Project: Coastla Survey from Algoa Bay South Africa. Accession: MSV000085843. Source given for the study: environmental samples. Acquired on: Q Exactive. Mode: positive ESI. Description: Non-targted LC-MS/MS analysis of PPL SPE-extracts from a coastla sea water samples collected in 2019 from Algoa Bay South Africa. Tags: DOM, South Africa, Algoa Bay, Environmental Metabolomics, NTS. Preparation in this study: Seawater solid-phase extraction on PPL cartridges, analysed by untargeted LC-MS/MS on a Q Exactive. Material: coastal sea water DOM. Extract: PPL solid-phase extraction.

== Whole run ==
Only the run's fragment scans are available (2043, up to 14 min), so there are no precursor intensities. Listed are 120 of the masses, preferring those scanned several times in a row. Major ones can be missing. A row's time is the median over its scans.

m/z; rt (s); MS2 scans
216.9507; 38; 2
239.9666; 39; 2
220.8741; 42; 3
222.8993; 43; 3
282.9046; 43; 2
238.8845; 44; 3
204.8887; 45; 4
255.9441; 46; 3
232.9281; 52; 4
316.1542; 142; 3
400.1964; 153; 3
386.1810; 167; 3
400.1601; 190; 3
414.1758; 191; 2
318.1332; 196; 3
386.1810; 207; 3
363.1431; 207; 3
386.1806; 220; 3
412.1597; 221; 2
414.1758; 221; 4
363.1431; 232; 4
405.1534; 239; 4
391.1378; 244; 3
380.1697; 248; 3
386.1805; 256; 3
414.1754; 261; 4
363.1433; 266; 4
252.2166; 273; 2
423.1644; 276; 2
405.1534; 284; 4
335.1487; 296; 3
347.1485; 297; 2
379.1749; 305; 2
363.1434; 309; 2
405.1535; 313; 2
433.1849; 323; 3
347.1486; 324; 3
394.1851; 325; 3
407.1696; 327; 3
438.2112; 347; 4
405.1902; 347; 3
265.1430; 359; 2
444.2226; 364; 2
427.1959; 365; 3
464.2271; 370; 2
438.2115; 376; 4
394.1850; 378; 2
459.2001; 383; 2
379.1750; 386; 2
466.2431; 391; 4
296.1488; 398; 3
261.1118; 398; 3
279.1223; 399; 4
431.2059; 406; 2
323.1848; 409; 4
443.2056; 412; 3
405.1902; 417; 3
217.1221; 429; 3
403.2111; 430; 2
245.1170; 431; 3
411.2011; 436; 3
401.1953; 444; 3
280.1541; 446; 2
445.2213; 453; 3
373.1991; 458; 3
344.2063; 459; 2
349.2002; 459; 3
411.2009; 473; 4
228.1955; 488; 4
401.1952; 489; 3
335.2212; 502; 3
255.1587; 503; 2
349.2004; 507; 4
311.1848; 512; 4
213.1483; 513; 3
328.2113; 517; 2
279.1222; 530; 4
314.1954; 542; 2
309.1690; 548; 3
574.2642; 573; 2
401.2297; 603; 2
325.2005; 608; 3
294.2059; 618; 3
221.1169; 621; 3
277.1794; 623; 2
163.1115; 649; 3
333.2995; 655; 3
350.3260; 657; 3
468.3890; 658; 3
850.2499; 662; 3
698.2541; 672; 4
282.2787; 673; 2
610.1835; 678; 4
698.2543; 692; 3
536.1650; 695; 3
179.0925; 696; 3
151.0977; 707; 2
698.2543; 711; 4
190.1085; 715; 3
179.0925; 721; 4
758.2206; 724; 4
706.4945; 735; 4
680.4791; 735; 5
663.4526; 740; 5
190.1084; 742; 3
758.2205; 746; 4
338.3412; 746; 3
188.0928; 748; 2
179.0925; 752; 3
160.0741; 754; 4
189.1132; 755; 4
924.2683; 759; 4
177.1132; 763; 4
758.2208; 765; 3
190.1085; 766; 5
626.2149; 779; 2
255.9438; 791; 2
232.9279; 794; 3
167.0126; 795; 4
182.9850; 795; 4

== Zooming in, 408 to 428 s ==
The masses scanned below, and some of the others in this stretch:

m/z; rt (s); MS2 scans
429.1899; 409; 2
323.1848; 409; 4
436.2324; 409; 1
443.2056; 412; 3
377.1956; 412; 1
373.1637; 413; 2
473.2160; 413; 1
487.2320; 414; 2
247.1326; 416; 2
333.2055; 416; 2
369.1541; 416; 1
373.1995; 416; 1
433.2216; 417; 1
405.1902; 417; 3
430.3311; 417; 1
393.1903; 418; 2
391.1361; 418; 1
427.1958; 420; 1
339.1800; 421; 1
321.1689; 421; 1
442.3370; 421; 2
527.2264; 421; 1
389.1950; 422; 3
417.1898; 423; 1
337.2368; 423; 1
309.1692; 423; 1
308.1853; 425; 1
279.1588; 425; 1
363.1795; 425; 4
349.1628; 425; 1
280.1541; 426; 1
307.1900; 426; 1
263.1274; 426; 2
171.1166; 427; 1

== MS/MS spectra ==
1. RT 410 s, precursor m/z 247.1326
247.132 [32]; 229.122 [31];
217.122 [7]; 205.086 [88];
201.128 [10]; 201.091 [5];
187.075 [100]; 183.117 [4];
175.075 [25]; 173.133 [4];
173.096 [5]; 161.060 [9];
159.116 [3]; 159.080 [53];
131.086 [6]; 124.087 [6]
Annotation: Ion formula C15H19O3+; adduct and structure open.
Annotated peaks: m/z 247.132 precursor | m/z 229.122 C15H17O2+ | m/z 217.122 C14H17O2+ | m/z 205.086 C12H13O3+ | m/z 201.128 C14H17O+ | m/z 201.091 C13H13O2+ | m/z 187.075 C12H11O2+ | m/z 175.075 C11H11O2+ | m/z 173.096 C12H13O+ | m/z 161.060 C10H9O2+ | m/z 159.080 C11H11O+ | m/z 131.086 C10H11+

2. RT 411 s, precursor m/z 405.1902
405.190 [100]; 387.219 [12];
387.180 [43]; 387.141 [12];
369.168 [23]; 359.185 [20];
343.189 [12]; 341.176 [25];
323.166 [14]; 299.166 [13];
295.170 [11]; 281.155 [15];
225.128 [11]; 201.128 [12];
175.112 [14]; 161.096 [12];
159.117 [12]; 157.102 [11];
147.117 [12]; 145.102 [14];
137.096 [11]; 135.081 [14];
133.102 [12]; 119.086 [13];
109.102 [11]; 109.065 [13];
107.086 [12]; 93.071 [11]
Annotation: Likely formula C22H28O7 ([M+H]+, ion C22H29O7+).
Annotated peaks: m/z 405.190 precursor | m/z 387.180 C22H27O6+ | m/z 359.185 C21H27O5+ | m/z 341.176 C21H25O4+ | m/z 323.166 C21H23O3+ | m/z 295.170 C20H23O2+ | m/z 281.155 C19H21O2+ | m/z 225.128 C16H17O+ | m/z 201.128 C14H17O+ | m/z 175.112 C12H15O+ | m/z 161.096 C11H13O+ | m/z 159.117 C12H15+ | m/z 157.102 C12H13+ | m/z 147.117 C11H15+ | m/z 137.096 C9H13O+ | m/z 119.086 C9H11+ | m/z 109.102 C8H13+ | m/z 109.065 C7H9O+ | m/z 107.086 C8H11+ | m/z 93.071 C7H9+

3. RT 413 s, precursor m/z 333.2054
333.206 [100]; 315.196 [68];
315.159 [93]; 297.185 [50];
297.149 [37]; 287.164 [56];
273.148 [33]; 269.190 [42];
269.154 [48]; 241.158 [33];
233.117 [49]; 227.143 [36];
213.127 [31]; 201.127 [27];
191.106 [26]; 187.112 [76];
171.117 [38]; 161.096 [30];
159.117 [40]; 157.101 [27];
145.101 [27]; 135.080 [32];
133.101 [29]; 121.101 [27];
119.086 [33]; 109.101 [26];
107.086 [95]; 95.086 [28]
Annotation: Likely formula C20H28O4 ([M+H]+, ion C20H29O4+).
Annotated peaks: m/z 333.206 precursor | m/z 315.196 C20H27O3+ | m/z 297.185 C20H25O2+ | m/z 287.164 C18H23O3+ | m/z 273.148 C17H21O3+ | m/z 269.190 C19H25O+ | m/z 269.154 C18H21O2+ | m/z 241.158 C17H21O+ | m/z 233.117 C14H17O3+ | m/z 227.143 C16H19O+ | m/z 213.127 C15H17O+ | m/z 201.127 C14H17O+ | m/z 191.106 C12H15O2+ | m/z 187.112 C13H15O+ | m/z 171.117 C13H15+ | m/z 161.096 C11H13O+ | m/z 159.117 C12H15+ | m/z 157.101 C12H13+ | m/z 121.101 C9H13+ | m/z 119.086 C9H11+ | m/z 109.101 C8H13+ | m/z 107.086 C8H11+ | m/z 95.086 C7H11+

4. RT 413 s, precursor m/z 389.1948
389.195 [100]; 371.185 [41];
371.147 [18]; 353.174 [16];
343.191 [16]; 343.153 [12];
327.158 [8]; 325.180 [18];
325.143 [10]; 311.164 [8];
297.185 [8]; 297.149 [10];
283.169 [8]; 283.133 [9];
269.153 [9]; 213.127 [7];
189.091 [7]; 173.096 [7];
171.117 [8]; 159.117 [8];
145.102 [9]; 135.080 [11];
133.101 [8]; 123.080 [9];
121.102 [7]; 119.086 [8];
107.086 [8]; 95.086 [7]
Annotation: Likely formula C22H28O6 ([M+H]+, ion C22H29O6+).
Annotated peaks: m/z 389.195 precursor | m/z 371.185 C22H27O5+ | m/z 343.191 C21H27O4+ | m/z 325.180 C21H25O3+ | m/z 311.164 C20H23O3+ | m/z 297.185 C20H25O2+ | m/z 297.149 C19H21O3+ | m/z 283.133 C18H19O3+ | m/z 213.127 C15H17O+ | m/z 189.091 C12H13O2+ | m/z 173.096 C12H13O+ | m/z 171.117 C13H15+ | m/z 159.117 C12H15+ | m/z 123.080 C8H11O+ | m/z 121.102 C9H13+ | m/z 119.086 C9H11+ | m/z 107.086 C8H11+ | m/z 95.086 C7H11+

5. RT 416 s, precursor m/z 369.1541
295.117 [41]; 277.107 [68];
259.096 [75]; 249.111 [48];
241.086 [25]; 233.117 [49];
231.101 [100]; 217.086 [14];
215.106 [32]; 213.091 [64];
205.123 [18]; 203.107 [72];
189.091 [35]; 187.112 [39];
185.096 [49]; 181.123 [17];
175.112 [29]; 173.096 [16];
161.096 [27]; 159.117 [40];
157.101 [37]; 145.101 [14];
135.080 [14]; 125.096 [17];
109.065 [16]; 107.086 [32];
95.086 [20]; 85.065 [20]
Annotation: Likely formula C18H24O8 ([M+H]+, ion C18H25O8+).
Annotated peaks: m/z 259.096 C15H15O4+ | m/z 241.086 C15H13O3+ | m/z 233.117 C14H17O3+ | m/z 231.101 C14H15O3+ | m/z 217.086 C13H13O3+ | m/z 215.106 C14H15O2+ | m/z 205.123 C13H17O2+ | m/z 203.107 C13H15O2+ | m/z 189.091 C12H13O2+ | m/z 187.112 C13H15O+ | m/z 185.096 C13H13O+ | m/z 181.123 C11H17O2+ | m/z 175.112 C12H15O+ | m/z 173.096 C12H13O+ | m/z 161.096 C11H13O+ | m/z 159.117 C12H15+ | m/z 157.101 C12H13+ | m/z 125.096 C8H13O+ | m/z 109.065 C7H9O+ | m/z 107.086 C8H11+ | m/z 95.086 C7H11+ | m/z 85.065 C5H9O+

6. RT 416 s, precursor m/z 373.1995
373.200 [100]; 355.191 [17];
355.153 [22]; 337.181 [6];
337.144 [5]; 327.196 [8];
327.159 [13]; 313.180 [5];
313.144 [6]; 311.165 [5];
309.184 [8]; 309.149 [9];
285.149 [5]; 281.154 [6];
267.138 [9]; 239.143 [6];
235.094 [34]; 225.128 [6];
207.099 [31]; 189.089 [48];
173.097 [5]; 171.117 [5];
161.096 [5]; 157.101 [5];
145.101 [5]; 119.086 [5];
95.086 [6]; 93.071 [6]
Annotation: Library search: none. Formula: undetermined. Neutral losses: H2O to 355.191, C2H6O to 327.159, C2H4O2 to 313.180, CH2O2 + H2O to 309.184. By mass alone: 171.117 C13H15+, 157.101 C12H13+, 119.086 C9H11+, 95.086 C7H11+, 93.071 C7H9+.

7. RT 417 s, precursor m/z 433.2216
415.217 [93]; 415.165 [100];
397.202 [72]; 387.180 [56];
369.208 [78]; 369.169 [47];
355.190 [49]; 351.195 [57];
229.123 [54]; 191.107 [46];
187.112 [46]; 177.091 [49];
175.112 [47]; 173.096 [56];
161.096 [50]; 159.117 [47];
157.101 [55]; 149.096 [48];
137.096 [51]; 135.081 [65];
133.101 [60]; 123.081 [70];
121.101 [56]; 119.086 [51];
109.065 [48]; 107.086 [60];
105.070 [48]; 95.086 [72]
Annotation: Likely formula C24H32O7 ([M+H]+, ion C24H33O7+).
Annotated peaks: m/z 397.202 C24H29O5+ | m/z 387.180 C22H27O6+ | m/z 369.208 C23H29O4+ | m/z 355.190 C22H27O4+ | m/z 351.195 C23H27O3+ | m/z 229.123 C15H17O2+ | m/z 191.107 C12H15O2+ | m/z 187.112 C13H15O+ | m/z 177.091 C11H13O2+ | m/z 175.112 C12H15O+ | m/z 173.096 C12H13O+ | m/z 161.096 C11H13O+ | m/z 159.117 C12H15+ | m/z 157.101 C12H13+ | m/z 149.096 C10H13O+ | m/z 137.096 C9H13O+ | m/z 123.081 C8H11O+ | m/z 121.101 C9H13+ | m/z 119.086 C9H11+ | m/z 109.065 C7H9O+ | m/z 107.086 C8H11+ | m/z 105.070 C8H9+ | m/z 95.086 C7H11+

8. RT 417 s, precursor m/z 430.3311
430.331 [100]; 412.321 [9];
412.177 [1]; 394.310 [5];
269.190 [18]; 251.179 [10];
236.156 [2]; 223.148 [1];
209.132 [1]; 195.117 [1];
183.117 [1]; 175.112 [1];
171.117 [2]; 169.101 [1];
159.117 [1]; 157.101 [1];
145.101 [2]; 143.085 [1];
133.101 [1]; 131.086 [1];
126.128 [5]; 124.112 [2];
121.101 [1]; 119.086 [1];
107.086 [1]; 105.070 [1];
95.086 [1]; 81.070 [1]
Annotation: Tentatively CC1CCC2(NC1)OC1CC3C4CC=C5CC(O)CCC5(C)C4C(O)CC3(C)C1C2C or a related isomer (C27H43NO3, [M+H]+). Class: Steroids and steroid derivatives.
Annotated peaks: m/z 430.331 precursor | m/z 412.321 C27H42NO2+ | m/z 394.310 C27H40NO+ | m/z 269.190 C19H25O+ | m/z 236.156 C18H20+• | m/z 223.148 C17H19+ | m/z 209.132 C16H17+ | m/z 195.117 C15H15+ | m/z 183.117 C14H15+ | m/z 175.112 C12H15O+ | m/z 171.117 C13H15+ | m/z 169.101 C13H13+ | m/z 159.117 C12H15+ | m/z 157.101 C12H13+ | m/z 143.085 C11H11+ | m/z 131.086 C10H11+ | m/z 126.128 C8H16N+ | m/z 124.112 C8H14N+ | m/z 121.101 C9H13+ | m/z 119.086 C9H11+ | m/z 107.086 C8H11+ | m/z 105.070 C8H9+ | m/z 95.086 C7H11+ | m/z 81.070 C6H9+
Chance of each structure for C27H43NO3 [M+H]+: CC1CCC2(NC1)OC1CC3C4CC=C5CC(O)CCC5(C)C4C(O)CC3(C)C1C2C: 0.10 | CC1CCC2(NC1)OC1CC3C4C(O)C=C5CC(O)CCC5(C)C4CCC3(C)C1C2C: 0.08 | CC1CCC2(NC1)OC1CC3C4CC=C5CC(O)CCC5(C)C4(O)CCC3(C)C1C2C: 0.05 | other: 0.77

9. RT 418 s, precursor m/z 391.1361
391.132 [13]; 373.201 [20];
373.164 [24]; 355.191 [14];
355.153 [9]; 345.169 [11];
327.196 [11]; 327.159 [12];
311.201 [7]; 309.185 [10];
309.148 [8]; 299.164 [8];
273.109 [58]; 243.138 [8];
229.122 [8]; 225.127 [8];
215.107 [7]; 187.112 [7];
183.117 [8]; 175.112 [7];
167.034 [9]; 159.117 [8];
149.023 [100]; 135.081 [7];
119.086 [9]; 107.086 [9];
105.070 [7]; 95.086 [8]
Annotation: Elutes with scan 5, and the two masses fit one molecule, C18H24O8, as [M+H]+ there and [M+Na]+ here. That would make the ion C18H24NaO8+.
Annotated peaks: m/z 273.109 C14H18NaO4+ | m/z 243.138 C16H19O2+ | m/z 229.122 C15H17O2+ | m/z 215.107 C14H15O2+ | m/z 187.112 C13H15O+ | m/z 183.117 C14H15+ | m/z 175.112 C12H15O+ | m/z 167.034 C8H7O4+ | m/z 159.117 C12H15+ | m/z 149.023 C8H5O3+ | m/z 119.086 C9H11+ | m/z 107.086 C8H11+ | m/z 105.070 C8H9+ | m/z 95.086 C7H11+

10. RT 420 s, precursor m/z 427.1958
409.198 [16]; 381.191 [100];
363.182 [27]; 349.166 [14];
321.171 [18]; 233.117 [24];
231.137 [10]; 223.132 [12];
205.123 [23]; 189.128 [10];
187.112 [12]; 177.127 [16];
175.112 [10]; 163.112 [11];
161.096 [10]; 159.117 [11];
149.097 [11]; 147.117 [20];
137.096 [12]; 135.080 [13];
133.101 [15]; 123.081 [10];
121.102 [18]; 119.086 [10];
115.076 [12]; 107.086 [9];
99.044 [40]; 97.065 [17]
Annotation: Tentative composition C21H31O9+.
Annotated peaks: m/z 381.191 C20H29O7+ | m/z 363.182 C20H27O6+ | m/z 349.166 C19H25O6+ | m/z 321.171 C18H25O5+ | m/z 233.117 C14H17O3+ | m/z 205.123 C13H17O2+ | m/z 189.128 C13H17O+ | m/z 187.112 C13H15O+ | m/z 177.127 C12H17O+ | m/z 175.112 C12H15O+ | m/z 163.112 C11H15O+ | m/z 161.096 C11H13O+ | m/z 159.117 C12H15+ | m/z 149.097 C10H13O+ | m/z 147.117 C11H15+ | m/z 137.096 C9H13O+ | m/z 123.081 C8H11O+ | m/z 121.102 C9H13+ | m/z 119.086 C9H11+ | m/z 115.076 C6H11O2+ | m/z 107.086 C8H11+ | m/z 99.044 C5H7O2+ | m/z 97.065 C6H9O+

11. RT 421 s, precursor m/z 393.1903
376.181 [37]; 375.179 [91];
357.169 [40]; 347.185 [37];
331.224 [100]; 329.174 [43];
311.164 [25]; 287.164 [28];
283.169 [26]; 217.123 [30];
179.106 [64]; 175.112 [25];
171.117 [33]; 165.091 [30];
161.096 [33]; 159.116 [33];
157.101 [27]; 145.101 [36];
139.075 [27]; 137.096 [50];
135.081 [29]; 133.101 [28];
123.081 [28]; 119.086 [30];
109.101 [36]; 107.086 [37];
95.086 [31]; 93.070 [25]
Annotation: Likely formula C21H28O7 ([M+H]+, ion C21H29O7+).
Annotated peaks: m/z 347.185 C20H27O5+ | m/z 283.169 C19H23O2+ | m/z 217.123 C14H17O2+ | m/z 179.106 C11H15O2+ | m/z 175.112 C12H15O+ | m/z 171.117 C13H15+ | m/z 165.091 C10H13O2+ | m/z 161.096 C11H13O+ | m/z 159.116 C12H15+ | m/z 157.101 C12H13+ | m/z 139.075 C8H11O2+ | m/z 137.096 C9H13O+ | m/z 123.081 C8H11O+ | m/z 119.086 C9H11+ | m/z 109.101 C8H13+ | m/z 107.086 C8H11+ | m/z 95.086 C7H11+ | m/z 93.070 C7H9+

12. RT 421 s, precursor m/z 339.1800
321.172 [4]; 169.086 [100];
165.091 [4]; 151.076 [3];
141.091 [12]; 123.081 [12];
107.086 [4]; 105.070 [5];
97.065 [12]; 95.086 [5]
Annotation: Likely formula C18H26O6 ([M+H]+, ion C18H27O6+).
Annotated peaks: m/z 169.086 C9H13O3+ | m/z 141.091 C8H13O2+ | m/z 123.081 C8H11O+ | m/z 105.070 C8H9+ | m/z 97.065 C6H9O+ | m/z 95.086 C7H11+

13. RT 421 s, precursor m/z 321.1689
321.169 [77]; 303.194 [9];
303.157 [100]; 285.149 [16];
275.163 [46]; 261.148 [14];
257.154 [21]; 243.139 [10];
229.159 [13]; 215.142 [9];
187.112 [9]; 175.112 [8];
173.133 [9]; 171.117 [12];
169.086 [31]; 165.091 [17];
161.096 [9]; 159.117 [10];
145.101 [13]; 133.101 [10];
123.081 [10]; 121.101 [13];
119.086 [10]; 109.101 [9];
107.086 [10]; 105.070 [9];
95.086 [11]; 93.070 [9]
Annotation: Appears at about the same time as scan 12, and together they fit one molecule, C18H26O6, as [M+H]+ there and [M+H-H2O]+ here. That would make the ion C18H25O5+.
Annotated peaks: m/z 321.169 precursor | m/z 285.149 C18H21O3+ | m/z 261.148 C16H21O3+ | m/z 257.154 C17H21O2+ | m/z 243.139 C16H19O2+ | m/z 229.159 C16H21O+ | m/z 187.112 C13H15O+ | m/z 175.112 C12H15O+ | m/z 173.133 C13H17+ | m/z 171.117 C13H15+ | m/z 169.086 C9H13O3+ | m/z 165.091 C10H13O2+ | m/z 161.096 C11H13O+ | m/z 159.117 C12H15+ | m/z 123.081 C8H11O+ | m/z 121.101 C9H13+ | m/z 119.086 C9H11+ | m/z 109.101 C8H13+ | m/z 107.086 C8H11+ | m/z 105.070 C8H9+ | m/z 95.086 C7H11+ | m/z 93.070 C7H9+

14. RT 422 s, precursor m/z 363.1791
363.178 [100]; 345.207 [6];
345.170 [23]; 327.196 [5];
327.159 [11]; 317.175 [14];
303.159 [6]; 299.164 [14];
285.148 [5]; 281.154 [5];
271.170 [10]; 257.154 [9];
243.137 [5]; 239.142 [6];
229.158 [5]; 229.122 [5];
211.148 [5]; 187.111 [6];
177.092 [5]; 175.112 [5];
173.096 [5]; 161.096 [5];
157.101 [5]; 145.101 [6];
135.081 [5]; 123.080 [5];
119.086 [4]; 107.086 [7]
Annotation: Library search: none. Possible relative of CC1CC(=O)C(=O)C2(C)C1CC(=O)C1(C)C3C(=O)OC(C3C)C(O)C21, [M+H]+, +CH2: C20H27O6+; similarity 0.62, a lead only. Formula: undetermined. Neutral losses: H2O to 345.170, 2 H2O to 327.159, CH2O2 to 317.175, CH2O2 + H2O to 299.164. By mass alone: 161.096 C11H13O+, 123.080 C8H11O+, 119.086 C9H11+, 107.086 C8H11+.

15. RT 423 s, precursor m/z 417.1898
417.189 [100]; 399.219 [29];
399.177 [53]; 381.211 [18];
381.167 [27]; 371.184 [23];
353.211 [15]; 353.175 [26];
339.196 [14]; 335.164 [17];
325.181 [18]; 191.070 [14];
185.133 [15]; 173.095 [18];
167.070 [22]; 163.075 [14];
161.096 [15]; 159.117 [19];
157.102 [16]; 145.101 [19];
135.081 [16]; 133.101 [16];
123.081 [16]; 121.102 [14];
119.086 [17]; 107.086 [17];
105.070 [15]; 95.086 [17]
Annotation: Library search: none. Formula: undetermined. Neutral losses: CH2O2 + H2O to 353.175. By mass alone: 159.117 C12H15+, 157.102 C12H13+, 123.081 C8H11O+, 121.102 C9H13+, 119.086 C9H11+, 107.086 C8H11+, 105.070 C8H9+, 95.086 C7H11+.

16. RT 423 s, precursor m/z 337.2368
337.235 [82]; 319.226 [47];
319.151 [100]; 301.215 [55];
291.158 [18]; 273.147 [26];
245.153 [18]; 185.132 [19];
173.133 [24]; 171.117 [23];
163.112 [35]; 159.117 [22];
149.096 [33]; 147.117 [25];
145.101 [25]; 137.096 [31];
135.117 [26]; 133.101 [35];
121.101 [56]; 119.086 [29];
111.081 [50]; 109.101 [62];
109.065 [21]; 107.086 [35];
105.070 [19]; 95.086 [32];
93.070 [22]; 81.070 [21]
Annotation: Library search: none. Formula: undetermined. By mass alone: 173.133 C13H17+, 159.117 C12H15+, 149.096 C10H13O+, 147.117 C11H15+, 137.096 C9H13O+, 135.117 C10H15+, 121.101 C9H13+, 119.086 C9H11+, 111.081 C7H11O+, 109.101 C8H13+, 109.065 C7H9O+, 107.086 C8H11+, 105.070 C8H9+, 95.086 C7H11+, 93.070 C7H9+, 81.070 C6H9+.

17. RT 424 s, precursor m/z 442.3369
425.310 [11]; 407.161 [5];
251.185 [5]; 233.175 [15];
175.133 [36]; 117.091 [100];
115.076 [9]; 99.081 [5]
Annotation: [M+NH4]+ of C21H44O8, probably PPG (7), CC(O)COC(C)COC(C)COC(C)COC(C)COC(C)COC(C)CO. Class: Organooxygen compounds.
Annotated peaks: m/z 251.185 C12H27O5+ | m/z 233.175 C12H25O4+ | m/z 175.133 C9H19O3+ | m/z 117.091 C6H13O2+ | m/z 115.076 C6H11O2+ | m/z 99.081 C6H11O+
Chance of each structure for C21H44O8 [M+NH4]+: PPG (7), CC(O)COC(C)COC(C)COC(C)COC(C)COC(C)COC(C)CO: 0.74 | CC(O)COCC(C)OCC(C)OCC(C)OCC(C)OCC(C)OCC(C)O: 0.04 | other: 0.22

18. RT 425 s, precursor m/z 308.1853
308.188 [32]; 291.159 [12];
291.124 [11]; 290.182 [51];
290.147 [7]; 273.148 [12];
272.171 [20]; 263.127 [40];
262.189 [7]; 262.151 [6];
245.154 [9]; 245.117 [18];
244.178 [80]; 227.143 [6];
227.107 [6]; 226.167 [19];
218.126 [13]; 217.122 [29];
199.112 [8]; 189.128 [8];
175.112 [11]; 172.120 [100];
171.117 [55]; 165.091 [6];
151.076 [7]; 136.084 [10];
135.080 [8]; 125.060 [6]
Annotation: Likely formula C17H22O4 ([M+NH4]+, ion C17H26NO4+). Some main peaks are unassigned, so the spectrum may be mixed.

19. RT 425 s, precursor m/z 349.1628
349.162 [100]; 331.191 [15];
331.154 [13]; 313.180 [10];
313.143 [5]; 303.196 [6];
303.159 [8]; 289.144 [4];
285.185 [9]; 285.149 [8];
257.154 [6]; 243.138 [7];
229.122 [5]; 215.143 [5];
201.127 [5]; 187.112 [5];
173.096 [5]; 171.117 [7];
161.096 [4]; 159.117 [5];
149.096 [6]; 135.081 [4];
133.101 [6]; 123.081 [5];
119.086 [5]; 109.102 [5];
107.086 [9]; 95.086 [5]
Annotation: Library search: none. Formula: undetermined. Neutral losses: H2O to 331.154, 2 H2O to 313.143, CH2O2 to 303.159, CH2O2 + H2O to 285.149. By mass alone: 171.117 C13H15+, 161.096 C11H13O+, 159.117 C12H15+, 123.081 C8H11O+, 119.086 C9H11+, 109.102 C8H13+, 107.086 C8H11+, 95.086 C7H11+.

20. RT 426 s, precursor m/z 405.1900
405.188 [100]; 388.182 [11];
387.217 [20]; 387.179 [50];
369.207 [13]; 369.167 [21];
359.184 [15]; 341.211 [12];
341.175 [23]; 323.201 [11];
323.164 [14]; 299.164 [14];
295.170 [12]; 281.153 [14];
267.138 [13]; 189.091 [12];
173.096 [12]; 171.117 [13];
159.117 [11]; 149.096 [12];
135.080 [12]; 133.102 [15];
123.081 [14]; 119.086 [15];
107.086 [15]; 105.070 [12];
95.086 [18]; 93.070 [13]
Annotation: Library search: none. Formula: undetermined. Neutral losses: CH2O2 + H2O to 341.175. By mass alone: 171.117 C13H15+, 149.096 C10H13O+, 123.081 C8H11O+, 119.086 C9H11+, 107.086 C8H11+, 105.070 C8H9+, 95.086 C7H11+, 93.070 C7H9+.

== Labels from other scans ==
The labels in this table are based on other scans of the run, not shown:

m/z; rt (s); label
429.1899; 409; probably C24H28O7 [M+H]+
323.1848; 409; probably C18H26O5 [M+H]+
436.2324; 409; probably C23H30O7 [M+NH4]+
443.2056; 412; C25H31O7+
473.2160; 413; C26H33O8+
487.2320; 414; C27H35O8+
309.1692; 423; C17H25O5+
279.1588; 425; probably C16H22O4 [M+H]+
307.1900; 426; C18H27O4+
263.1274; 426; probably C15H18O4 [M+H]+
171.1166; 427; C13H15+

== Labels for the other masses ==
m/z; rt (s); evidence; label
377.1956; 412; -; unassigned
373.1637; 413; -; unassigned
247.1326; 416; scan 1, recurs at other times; C15H19O3+ (perhaps background, or a peak's tail)
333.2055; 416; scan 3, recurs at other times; probably C20H28O4 [M+H]+ (perhaps background, or a peak's tail)
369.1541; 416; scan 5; probably C18H24O8 [M+H]+
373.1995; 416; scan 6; unassigned
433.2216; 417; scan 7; probably C24H32O7 [M+H]+
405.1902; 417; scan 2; probably C22H28O7 [M+H]+
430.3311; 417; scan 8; tentatively CC1CCC2(NC1)OC1CC3C4CC=C5CC(O)CCC5(C)C4C(O)CC3(C)C1C2C or an isomer, C27H43NO3 [M+H]+
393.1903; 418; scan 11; probably C21H28O7 [M+H]+
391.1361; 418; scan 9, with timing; probably [M+Na]+ of the molecule that gives 369.1541 (C18H24O8)
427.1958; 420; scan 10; tentatively C21H31O9+
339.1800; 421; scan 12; probably C18H26O6 [M+H]+
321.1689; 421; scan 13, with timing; probably [M+H-H2O]+ of the molecule that gives 339.1800 (C18H26O6)
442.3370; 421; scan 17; likely PPG (7), C21H44O8 [M+NH4]+, usually a lab contaminant
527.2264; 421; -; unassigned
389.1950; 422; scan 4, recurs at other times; probably C22H28O6 [M+H]+ (perhaps background, or a peak's tail)
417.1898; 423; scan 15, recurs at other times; unassigned (perhaps background, or a peak's tail)
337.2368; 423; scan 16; unassigned
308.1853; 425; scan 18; probably C17H22O4 [M+NH4]+ (the spectrum may be mixed)
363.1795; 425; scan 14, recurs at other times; unassigned (perhaps background, or a peak's tail)
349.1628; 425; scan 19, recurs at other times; unassigned (perhaps background, or a peak's tail)
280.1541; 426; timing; probably [M+NH4]+ of the molecule that gives 263.1274 (C15H18O4)

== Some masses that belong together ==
- At 416 s, 2 masses probably come from one molecule, C18H24O8: 369.1541 [M+H]+ and 391.1361 [M+Na]+.
- At 421 s, 2 masses probably come from one molecule, C18H26O6: 339.1800 [M+H]+ and 321.1689 [M+H-H2O]+.
- At 426 s, 2 masses probably come from one molecule, C15H18O4: 263.1274 [M+H]+ and 280.1541 [M+NH4]+.